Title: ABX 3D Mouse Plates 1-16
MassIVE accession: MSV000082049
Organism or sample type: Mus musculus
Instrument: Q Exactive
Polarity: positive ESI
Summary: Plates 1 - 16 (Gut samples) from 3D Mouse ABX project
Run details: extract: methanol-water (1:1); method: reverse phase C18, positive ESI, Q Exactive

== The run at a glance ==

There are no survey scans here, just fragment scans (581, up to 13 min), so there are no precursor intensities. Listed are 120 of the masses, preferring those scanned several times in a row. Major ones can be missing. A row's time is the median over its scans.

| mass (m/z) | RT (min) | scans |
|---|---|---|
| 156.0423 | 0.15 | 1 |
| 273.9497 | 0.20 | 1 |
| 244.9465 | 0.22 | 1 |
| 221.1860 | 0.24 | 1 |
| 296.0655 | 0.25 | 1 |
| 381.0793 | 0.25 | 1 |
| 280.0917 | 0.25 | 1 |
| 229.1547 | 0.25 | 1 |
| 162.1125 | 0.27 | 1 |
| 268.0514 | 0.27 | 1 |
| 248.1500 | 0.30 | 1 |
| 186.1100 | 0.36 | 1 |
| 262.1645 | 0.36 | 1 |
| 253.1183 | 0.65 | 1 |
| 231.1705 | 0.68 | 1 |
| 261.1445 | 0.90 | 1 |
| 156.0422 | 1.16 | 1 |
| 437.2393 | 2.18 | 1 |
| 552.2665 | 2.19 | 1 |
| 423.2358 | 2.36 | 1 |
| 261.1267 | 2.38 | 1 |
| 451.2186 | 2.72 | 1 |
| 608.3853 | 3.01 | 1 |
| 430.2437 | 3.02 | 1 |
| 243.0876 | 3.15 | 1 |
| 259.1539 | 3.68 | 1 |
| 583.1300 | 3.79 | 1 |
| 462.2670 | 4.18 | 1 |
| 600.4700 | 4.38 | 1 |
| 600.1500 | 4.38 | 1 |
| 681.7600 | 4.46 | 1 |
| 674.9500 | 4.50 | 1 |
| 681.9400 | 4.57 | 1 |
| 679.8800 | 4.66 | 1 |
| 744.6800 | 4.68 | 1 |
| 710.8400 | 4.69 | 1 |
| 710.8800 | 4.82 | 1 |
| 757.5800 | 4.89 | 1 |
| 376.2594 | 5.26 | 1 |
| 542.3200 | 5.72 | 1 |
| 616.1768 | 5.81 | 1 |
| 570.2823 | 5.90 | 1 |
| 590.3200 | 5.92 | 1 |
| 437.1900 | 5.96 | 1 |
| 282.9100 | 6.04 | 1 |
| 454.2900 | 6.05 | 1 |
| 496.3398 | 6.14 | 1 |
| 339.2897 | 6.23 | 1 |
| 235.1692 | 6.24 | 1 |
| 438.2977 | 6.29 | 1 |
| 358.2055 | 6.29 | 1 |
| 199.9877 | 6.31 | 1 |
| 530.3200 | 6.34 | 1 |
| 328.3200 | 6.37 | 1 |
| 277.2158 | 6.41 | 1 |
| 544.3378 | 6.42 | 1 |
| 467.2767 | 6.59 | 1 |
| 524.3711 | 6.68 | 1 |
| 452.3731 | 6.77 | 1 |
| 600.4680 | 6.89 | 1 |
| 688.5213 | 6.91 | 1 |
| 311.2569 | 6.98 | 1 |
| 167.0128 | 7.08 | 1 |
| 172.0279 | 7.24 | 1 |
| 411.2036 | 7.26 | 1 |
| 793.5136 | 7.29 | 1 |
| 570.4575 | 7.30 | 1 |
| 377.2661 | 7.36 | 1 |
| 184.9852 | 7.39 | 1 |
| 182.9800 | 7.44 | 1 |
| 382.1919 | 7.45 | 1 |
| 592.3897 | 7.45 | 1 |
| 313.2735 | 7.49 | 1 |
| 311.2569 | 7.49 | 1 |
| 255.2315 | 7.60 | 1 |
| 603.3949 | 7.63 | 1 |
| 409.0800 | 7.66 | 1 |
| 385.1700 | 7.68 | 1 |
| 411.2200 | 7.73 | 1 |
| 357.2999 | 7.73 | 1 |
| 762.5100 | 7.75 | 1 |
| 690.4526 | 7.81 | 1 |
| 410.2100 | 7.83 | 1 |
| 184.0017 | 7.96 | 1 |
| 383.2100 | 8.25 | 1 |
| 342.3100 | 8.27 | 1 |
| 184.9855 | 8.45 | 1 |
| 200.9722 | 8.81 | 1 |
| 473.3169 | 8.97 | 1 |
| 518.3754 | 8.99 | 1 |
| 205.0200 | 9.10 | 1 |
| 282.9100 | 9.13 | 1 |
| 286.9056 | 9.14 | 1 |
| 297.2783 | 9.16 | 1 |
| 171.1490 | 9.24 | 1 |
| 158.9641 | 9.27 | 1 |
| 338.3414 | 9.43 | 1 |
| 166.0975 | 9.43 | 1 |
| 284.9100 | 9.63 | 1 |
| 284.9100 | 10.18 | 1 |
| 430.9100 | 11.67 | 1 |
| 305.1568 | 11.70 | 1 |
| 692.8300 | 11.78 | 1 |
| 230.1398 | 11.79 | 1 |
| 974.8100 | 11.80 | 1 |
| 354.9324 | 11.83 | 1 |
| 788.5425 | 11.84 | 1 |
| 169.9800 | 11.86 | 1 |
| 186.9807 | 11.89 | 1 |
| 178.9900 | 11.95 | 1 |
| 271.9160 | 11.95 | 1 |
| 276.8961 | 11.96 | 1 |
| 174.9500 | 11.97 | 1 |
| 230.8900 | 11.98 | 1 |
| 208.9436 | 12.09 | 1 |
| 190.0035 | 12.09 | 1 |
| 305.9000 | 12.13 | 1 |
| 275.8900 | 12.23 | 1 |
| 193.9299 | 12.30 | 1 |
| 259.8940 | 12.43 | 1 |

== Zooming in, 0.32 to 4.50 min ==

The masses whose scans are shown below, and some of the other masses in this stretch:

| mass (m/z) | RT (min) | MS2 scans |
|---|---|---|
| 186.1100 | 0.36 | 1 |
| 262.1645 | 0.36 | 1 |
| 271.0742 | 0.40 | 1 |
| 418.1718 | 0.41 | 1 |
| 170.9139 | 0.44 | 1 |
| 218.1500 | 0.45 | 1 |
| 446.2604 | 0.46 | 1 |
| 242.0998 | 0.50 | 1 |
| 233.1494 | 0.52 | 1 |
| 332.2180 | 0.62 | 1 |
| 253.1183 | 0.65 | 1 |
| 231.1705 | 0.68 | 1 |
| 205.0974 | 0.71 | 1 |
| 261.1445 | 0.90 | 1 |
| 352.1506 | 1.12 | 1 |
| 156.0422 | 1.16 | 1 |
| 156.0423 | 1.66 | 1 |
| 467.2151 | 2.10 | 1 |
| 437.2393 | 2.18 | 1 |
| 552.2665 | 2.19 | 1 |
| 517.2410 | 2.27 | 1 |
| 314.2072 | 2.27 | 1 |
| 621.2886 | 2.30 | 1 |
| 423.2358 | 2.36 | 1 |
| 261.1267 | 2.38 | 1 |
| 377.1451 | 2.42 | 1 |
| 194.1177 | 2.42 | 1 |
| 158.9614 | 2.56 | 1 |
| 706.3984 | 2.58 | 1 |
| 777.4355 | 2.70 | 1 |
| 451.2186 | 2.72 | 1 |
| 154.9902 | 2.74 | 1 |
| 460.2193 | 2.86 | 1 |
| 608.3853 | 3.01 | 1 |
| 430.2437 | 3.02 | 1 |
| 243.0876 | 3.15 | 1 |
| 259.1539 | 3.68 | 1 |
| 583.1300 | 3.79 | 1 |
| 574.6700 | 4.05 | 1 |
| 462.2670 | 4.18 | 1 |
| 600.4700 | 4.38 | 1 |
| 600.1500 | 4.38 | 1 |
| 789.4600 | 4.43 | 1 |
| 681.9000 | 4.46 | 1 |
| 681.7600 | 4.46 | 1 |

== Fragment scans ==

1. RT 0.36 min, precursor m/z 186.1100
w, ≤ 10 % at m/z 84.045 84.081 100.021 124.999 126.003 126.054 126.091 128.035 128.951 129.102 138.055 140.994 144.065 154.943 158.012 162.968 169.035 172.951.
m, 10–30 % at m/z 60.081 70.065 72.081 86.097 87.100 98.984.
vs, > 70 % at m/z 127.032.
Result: By mass alone: 86.097 C5H12N+, 72.081 C4H10N+, 60.081 C3H10N+. Often a marker: 86.097 (leucine or isoleucine immonium); isomers are possible.

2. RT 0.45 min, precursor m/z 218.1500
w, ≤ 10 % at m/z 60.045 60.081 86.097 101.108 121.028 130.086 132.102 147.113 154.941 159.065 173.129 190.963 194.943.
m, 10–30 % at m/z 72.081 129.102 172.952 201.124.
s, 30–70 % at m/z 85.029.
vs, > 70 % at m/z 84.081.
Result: Composition C9H20N3O3+; not identified further. Confidence 0.94. Class: Carboxylic acids and derivatives. A better scan would help confirm this.
Fragment ions: 60.045 = C2H6NO+ (C7H14N2O2 lost); 72.081 = C4H10N+ (C5H10N2O3 lost); 84.081 = C5H10N+ (C4H10N2O3 lost); 85.029 = C4H5O2+ (C5H15N3O lost); 86.097 = C5H12N+ (C4H8N2O3 lost); 129.102 = C6H13N2O+ (C3H7NO2 lost); 173.129 = C8H17N2O2+ (CH3NO lost); 201.124 = C9H17N2O3+ (NH3 lost)

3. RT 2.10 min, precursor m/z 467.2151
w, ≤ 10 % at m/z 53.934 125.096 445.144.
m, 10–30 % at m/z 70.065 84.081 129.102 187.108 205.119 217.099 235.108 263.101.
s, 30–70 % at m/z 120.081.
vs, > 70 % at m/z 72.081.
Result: Likely formula C21H30N4O8 ([M+H]+, ion C21H31N4O8+). Confidence 0.97. Class: Polypeptides.
Structure candidates for C21H30N4O8 [M+H]+, most likely first: CC(C)C(NC(=O)C(CC(=O)O)NC(=O)C(N)Cc1ccccc1)C(=O)NC(CO)C(=O)O (in silico), p=0.15; CC(C)C(NC(=O)C(Cc1ccccc1)NC(=O)C(N)CC(=O)O)C(=O)NC(CO)C(=O)O (in silico), p=0.05; something else, p=0.80
Fragment ions: 70.065 = C4H8N+; 72.081 = C4H10N+; 84.081 = C5H10N+; 120.081 = C8H10N+; 125.096 = C8H13O+; 129.102 = C6H13N2O+; 187.108 = C8H15N2O3+; 205.119 = C8H17N2O4+; 235.108 = C12H15N2O3+

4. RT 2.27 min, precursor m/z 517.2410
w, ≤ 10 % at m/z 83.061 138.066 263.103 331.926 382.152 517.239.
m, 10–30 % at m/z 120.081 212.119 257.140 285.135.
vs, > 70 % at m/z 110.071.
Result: Likely formula C24H32N6O7 ([M+H]+, ion C24H33N6O7+). Confidence 0.98. Class: Polypeptides.
Structure candidates for C24H32N6O7 [M+H]+, most likely first: CC(C)C(NC(=O)C(Cc1ccccc1)NC(=O)C(N)Cc1cnc[nH]1)C(=O)NC(CC(=O)O)C(=O)O (in silico), p=0.10; CC(C)C(NC(=O)C(CC(=O)O)NC(=O)C(Cc1ccccc1)NC(=O)C(N)Cc1cnc[nH]1)C(=O)O (in silico), p=0.08; something else, p=0.82
Fragment ions: 110.071 = C5H8N3+; 120.081 = C8H10N+; 212.119 = C13H14N3+; 257.140 = C14H17N4O+; 285.135 = C15H17N4O2+; 517.239 = precursor

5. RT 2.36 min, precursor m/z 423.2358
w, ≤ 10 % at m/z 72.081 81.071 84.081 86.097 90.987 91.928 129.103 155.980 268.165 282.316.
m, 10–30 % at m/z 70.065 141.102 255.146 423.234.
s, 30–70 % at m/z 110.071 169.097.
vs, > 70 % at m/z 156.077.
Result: Likely formula C19H30N6O5 ([M+H]+, ion C19H31N6O5+). Confidence 0.87. Class: Polypeptides.
Structure candidates for C19H30N6O5 [M+H]+, most likely first: CC(NC(=O)C1CCCN1)C(=O)NC(C(=O)NC(Cc1cnc[nH]1)C(=O)O)C(C)C (in silico), p=0.13; CC(N)C(=O)N1CCCC1C(=O)NC(C(=O)NC(Cc1cnc[nH]1)C(=O)O)C(C)C (in silico), p=0.08; something else, p=0.79
Fragment ions: 70.065 = C4H8N+; 72.081 = C4H10N+; 86.097 = C5H12N+; 110.071 = C5H8N3+; 129.103 = C6H13N2O+; 141.102 = C7H13N2O+; 156.077 = C6H10N3O2+; 169.097 = C8H13N2O2+; 423.234 = precursor

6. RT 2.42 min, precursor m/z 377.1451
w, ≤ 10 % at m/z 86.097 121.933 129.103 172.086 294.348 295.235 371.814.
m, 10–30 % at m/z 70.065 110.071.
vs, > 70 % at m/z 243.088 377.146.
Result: [M+H]+ of C17H20N4O6; best candidate, uncertain: Riboflavin, Cc1cc2nc3c(=O)[nH]c(=O)nc-3n(CC(O)C(O)C(O)CO)c2cc1C. Confidence 0.69. Class: Pteridines and derivatives.
Structure candidates for C17H20N4O6 [M+H]+, most likely first: Riboflavin, Cc1cc2nc3c(=O)[nH]c(=O)nc-3n(CC(O)C(O)C(O)CO)c2cc1C, p=0.69; Cc1cc2nc(-c3nnco3)c(=O)n(CC(O)C(O)C(O)CO)c2cc1C, p=0.08; Cc1cccc2c1nc1c(=O)n(C)c(=O)nc-1n2CC(O)C(O)C(O)CO, p=0.07; Cc1cc2nc3[nH]c(=O)n(CC(O)C(O)C(O)CO)c(=O)c3nc2cc1C, p=0.06; something else, p=0.10
Fragment ions: 70.065 = C4H8N+; 86.097 = C5H12N+; 110.071 = C5H8N3+; 129.103 = C6H13N2O+; 172.086 = C10H10N3+; 243.088 = C12H11N4O2+ (C5H10O4 lost); 377.146 = precursor

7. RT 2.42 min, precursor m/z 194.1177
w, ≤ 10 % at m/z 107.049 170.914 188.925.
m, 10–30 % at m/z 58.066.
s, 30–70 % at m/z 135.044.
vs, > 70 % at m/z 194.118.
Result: [M]+ of C11H16NO2; best candidate, uncertain: (4-carboxyphenyl)methyl-trimethylazanium, C[N+](C)(C)Cc1ccc(C(=O)O)cc1. Confidence 0.57.
Structure candidates for C11H16NO2 [M]+, most likely first: (4-carboxyphenyl)methyl-trimethylazanium, C[N+](C)(C)Cc1ccc(C(=O)O)cc1, p=0.57; (3-carboxyphenyl)methyl-trimethylazanium, C[N+](C)(C)Cc1cccc(C(=O)O)c1, p=0.06; something else, p=0.37
Fragment ions: 58.066 = C3H8N+ (C8H8O2 lost); 107.049 = C7H7O+ (C4H9NO lost); 135.044 = C8H7O2+ (C3H9N lost); 194.118 = precursor

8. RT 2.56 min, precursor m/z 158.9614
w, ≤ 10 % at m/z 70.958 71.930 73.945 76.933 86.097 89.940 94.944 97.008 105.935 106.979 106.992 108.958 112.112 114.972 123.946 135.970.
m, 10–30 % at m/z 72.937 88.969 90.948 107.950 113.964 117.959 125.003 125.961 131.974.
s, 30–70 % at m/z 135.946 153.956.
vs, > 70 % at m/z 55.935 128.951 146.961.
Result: Likely salt cluster ion. Confidence 0.80.

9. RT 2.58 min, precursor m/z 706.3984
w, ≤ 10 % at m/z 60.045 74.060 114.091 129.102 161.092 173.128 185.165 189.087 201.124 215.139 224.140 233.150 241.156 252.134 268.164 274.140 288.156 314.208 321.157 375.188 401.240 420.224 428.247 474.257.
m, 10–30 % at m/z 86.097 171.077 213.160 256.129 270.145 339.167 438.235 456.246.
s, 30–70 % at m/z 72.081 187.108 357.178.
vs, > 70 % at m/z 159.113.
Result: Likely formula C30H55N7O12 ([M+H]+, ion C30H56N7O12+). Confidence 0.73.
Structure candidates for C30H55N7O12 [M+H]+, most likely first: CC(C)CC(NC(=O)C(NC(=O)C(CO)NC(=O)C(NC(=O)C(NC(=O)C(N)CO)C(C)C)C(C)O)C(C)C)C(=O)NC(C(=O)O)C(C)O (in silico), p=0.17; something else, p=0.83
Fragment ions: 60.045 = C2H6NO+; 72.081 = C4H10N+; 74.060 = C3H8NO+; 86.097 = C5H12N+; 114.091 = C6H12NO+; 159.113 = C7H15N2O2+; 161.092 = C6H13N2O3+; 171.077 = C7H11N2O3+; 173.128 = C8H17N2O2+; 185.165 = C10H21N2O+; 187.108 = C8H15N2O3+; 189.087 = C7H13N2O4+; 201.124 = C9H17N2O3+; 213.160 = C11H21N2O2+; 215.139 = C10H19N2O3+; 224.140 = C11H18N3O2+; 241.156 = C12H21N2O3+; 252.134 = C12H18N3O3+; 256.129 = C11H18N3O4+; 274.140 = C11H20N3O5+; 321.157 = C15H21N4O4+; 339.167 = C15H23N4O5+; 357.178 = C15H25N4O6+; 375.188 = C15H27N4O7+; 420.224 = C19H34NO9+

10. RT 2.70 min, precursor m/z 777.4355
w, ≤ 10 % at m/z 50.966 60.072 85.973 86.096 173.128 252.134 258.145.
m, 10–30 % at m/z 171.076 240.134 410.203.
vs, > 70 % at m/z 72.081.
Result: By mass alone: 171.076 C7H11N2O3+, 86.096 C5H12N+, 72.081 C4H10N+.

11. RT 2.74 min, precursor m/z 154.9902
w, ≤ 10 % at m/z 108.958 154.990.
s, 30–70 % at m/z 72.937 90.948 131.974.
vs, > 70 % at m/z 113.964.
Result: Likely inorganic or metal-containing ion. Confidence 0.80.

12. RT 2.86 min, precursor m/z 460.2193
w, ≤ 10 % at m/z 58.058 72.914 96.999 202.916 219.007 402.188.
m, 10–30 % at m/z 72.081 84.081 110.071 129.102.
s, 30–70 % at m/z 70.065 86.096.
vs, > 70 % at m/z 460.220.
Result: Likely formula C25H31N3O4 ([M+Na]+, ion C25H31N3NaO4+). Confidence 0.72.
Structure candidates for C25H31N3O4 [M+Na]+, most likely first: Dicoumaroyl Spermidine, O=C(C=Cc1ccc(O)cc1)NCCCCNCCCNC(=O)C=Cc1ccc(O)cc1, p=0.14; O=C1CC(c2ccc(O)cc2)NCCCN(C(=O)C=Cc2ccc(O)cc2)CCCCN1, p=0.13; Lunarine, O=C1CCC23C=CC(=O)NCCCCNCCCNC(=O)C=Cc4ccc(c2c4)OC3C1, p=0.08; something else, p=0.65
Fragment ions: 70.065 = C4H8N+; 72.081 = C4H10N+; 84.081 = C5H10N+; 86.096 = C5H12N+; 110.071 = C5H8N3+; 129.102 = C6H13N2O+; 460.220 = precursor

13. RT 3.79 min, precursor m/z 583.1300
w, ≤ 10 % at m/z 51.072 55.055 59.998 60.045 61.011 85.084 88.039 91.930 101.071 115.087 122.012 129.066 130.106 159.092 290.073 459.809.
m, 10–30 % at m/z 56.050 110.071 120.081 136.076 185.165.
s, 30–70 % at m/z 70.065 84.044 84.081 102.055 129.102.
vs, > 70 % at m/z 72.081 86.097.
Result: By mass alone: 136.076 C8H10NO+, 129.102 C6H13N2O+, 120.081 C8H10N+, 110.071 C5H8N3+, 102.055 C4H8NO2+, 101.071 C4H9N2O+, 86.097 C5H12N+, 84.081 C5H10N+, 84.044 C4H6NO+, 72.081 C4H10N+, 70.065 C4H8N+, 60.045 C2H6NO+, 56.050 C3H6N+. Often a marker: 136.076 (tyrosine immonium), 120.081 (phenylalanine immonium), 110.071 (histidine immonium); isomers are possible.

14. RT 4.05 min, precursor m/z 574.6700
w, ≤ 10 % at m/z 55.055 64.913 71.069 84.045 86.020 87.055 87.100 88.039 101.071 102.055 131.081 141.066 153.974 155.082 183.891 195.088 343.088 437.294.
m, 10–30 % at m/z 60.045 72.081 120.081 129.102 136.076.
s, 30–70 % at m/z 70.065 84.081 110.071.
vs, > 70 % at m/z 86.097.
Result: By mass alone: 136.076 C8H10NO+, 129.102 C6H13N2O+, 120.081 C8H10N+, 110.071 C5H8N3+, 86.097 C5H12N+, 84.081 C5H10N+, 72.081 C4H10N+, 70.065 C4H8N+, 60.045 C2H6NO+, 55.055 C4H7+. Often a marker: 120.081 (phenylalanine immonium), 110.071 (histidine immonium), 86.097 (leucine or isoleucine immonium); isomers are possible.

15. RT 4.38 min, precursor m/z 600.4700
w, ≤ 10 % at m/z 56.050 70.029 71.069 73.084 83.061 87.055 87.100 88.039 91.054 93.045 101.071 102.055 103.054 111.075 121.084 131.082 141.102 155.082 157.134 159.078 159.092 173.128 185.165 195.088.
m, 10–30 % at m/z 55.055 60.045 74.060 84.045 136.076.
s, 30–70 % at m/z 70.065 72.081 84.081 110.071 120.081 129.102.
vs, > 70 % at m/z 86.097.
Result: By mass alone: 155.082 C7H11N2O2+, 136.076 C8H10NO+, 131.082 C5H11N2O2+, 129.102 C6H13N2O+, 120.081 C8H10N+, 110.071 C5H8N3+, 102.055 C4H8NO2+, 87.055 C3H7N2O+, 86.097 C5H12N+, 84.081 C5H10N+, 84.045 C4H6NO+, 74.060 C3H8NO+, 72.081 C4H10N+, 70.065 C4H8N+, 60.045 C2H6NO+, 56.050 C3H6N+, 55.055 C4H7+. Often a marker: 120.081 (phenylalanine immonium), 110.071 (histidine immonium), 86.097 (leucine or isoleucine immonium); isomers are possible.

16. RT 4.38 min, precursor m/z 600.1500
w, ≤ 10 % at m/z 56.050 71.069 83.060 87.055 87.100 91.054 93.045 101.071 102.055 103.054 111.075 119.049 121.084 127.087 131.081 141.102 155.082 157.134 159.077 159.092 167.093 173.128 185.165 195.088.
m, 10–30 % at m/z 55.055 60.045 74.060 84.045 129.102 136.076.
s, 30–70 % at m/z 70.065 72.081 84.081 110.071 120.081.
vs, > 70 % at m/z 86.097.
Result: By mass alone: 136.076 C8H10NO+, 131.081 C5H11N2O2+, 129.102 C6H13N2O+, 120.081 C8H10N+, 110.071 C5H8N3+, 102.055 C4H8NO2+, 87.055 C3H7N2O+, 86.097 C5H12N+, 84.081 C5H10N+, 84.045 C4H6NO+, 74.060 C3H8NO+, 72.081 C4H10N+, 70.065 C4H8N+, 60.045 C2H6NO+, 56.050 C3H6N+, 55.055 C4H7+. Often a marker: 120.081 (phenylalanine immonium), 110.071 (histidine immonium), 86.097 (leucine or isoleucine immonium); isomers are possible.

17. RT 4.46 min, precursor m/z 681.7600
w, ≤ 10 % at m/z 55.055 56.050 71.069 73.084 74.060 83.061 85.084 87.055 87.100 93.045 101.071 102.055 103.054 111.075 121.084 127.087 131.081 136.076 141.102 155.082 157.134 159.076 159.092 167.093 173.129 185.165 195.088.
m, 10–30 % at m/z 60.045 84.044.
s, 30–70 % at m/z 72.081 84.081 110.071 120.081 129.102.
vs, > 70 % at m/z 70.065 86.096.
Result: By mass alone: 136.076 C8H10NO+, 129.102 C6H13N2O+, 120.081 C8H10N+, 110.071 C5H8N3+, 102.055 C4H8NO2+, 86.096 C5H12N+, 84.081 C5H10N+, 84.044 C4H6NO+, 83.061 C4H7N2+, 74.060 C3H8NO+, 72.081 C4H10N+, 70.065 C4H8N+, 60.045 C2H6NO+, 56.050 C3H6N+, 55.055 C4H7+. Often a marker: 120.081 (phenylalanine immonium), 110.071 (histidine immonium), 86.096 (leucine or isoleucine immonium); isomers are possible.

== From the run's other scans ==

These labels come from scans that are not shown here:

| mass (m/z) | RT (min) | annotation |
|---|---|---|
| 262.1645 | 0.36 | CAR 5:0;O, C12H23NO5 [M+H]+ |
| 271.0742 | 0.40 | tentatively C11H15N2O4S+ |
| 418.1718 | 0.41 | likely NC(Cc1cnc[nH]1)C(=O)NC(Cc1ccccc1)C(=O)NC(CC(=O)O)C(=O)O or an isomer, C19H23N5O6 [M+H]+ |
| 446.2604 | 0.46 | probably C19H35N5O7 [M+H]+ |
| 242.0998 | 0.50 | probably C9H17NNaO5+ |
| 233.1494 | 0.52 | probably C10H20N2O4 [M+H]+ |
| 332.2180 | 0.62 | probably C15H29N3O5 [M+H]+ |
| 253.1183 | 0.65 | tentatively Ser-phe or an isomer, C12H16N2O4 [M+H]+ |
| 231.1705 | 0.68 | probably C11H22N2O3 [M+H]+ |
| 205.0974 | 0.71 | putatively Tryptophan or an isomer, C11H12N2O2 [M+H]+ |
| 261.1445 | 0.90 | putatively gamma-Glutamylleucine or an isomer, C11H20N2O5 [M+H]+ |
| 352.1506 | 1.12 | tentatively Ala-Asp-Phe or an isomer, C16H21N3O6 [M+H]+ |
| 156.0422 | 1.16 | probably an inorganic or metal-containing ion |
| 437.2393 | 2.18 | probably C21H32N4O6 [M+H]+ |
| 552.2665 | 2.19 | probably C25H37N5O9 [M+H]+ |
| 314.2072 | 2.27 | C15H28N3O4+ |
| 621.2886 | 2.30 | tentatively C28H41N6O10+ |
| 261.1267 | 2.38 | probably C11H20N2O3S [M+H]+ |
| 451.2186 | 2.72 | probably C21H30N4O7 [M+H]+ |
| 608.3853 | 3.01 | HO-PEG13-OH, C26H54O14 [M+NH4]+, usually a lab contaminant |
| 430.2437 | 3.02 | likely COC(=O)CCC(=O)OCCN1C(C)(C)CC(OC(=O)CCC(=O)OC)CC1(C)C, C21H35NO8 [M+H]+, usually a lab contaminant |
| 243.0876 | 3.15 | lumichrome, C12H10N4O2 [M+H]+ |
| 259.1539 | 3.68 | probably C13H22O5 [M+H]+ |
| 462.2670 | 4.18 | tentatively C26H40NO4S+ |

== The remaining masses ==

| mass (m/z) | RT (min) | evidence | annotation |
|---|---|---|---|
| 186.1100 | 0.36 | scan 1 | unlabelled |
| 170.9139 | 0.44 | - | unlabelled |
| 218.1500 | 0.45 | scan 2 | probably C9H20N3O3+ |
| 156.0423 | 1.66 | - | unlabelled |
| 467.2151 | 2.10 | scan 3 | probably C21H30N4O8 [M+H]+ |
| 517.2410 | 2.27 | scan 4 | probably C24H32N6O7 [M+H]+ |
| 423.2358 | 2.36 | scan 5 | probably C19H30N6O5 [M+H]+ |
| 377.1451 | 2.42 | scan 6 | tentatively Riboflavin, C17H20N4O6 [M+H]+ |
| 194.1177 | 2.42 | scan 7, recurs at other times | tentatively (4-carboxyphenyl)methyl-trimethylazanium, C11H16NO2 [M]+, usually a lab contaminant (perhaps background, or a peak's tail) |
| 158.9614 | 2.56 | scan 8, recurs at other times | probably a salt cluster ion (perhaps background, or a peak's tail) |
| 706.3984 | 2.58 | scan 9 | probably C30H55N7O12 [M+H]+ |
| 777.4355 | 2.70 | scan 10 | unlabelled |
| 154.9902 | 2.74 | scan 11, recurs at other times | probably an inorganic or metal-containing ion (perhaps background, or a peak's tail) |
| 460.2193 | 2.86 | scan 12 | probably C25H31N3O4 [M+Na]+ |
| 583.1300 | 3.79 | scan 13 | unlabelled |
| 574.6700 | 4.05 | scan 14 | unlabelled |
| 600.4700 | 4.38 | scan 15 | unlabelled |
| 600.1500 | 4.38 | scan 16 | unlabelled |
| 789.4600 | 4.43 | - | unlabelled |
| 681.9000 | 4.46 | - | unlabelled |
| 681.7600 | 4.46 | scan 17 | unlabelled |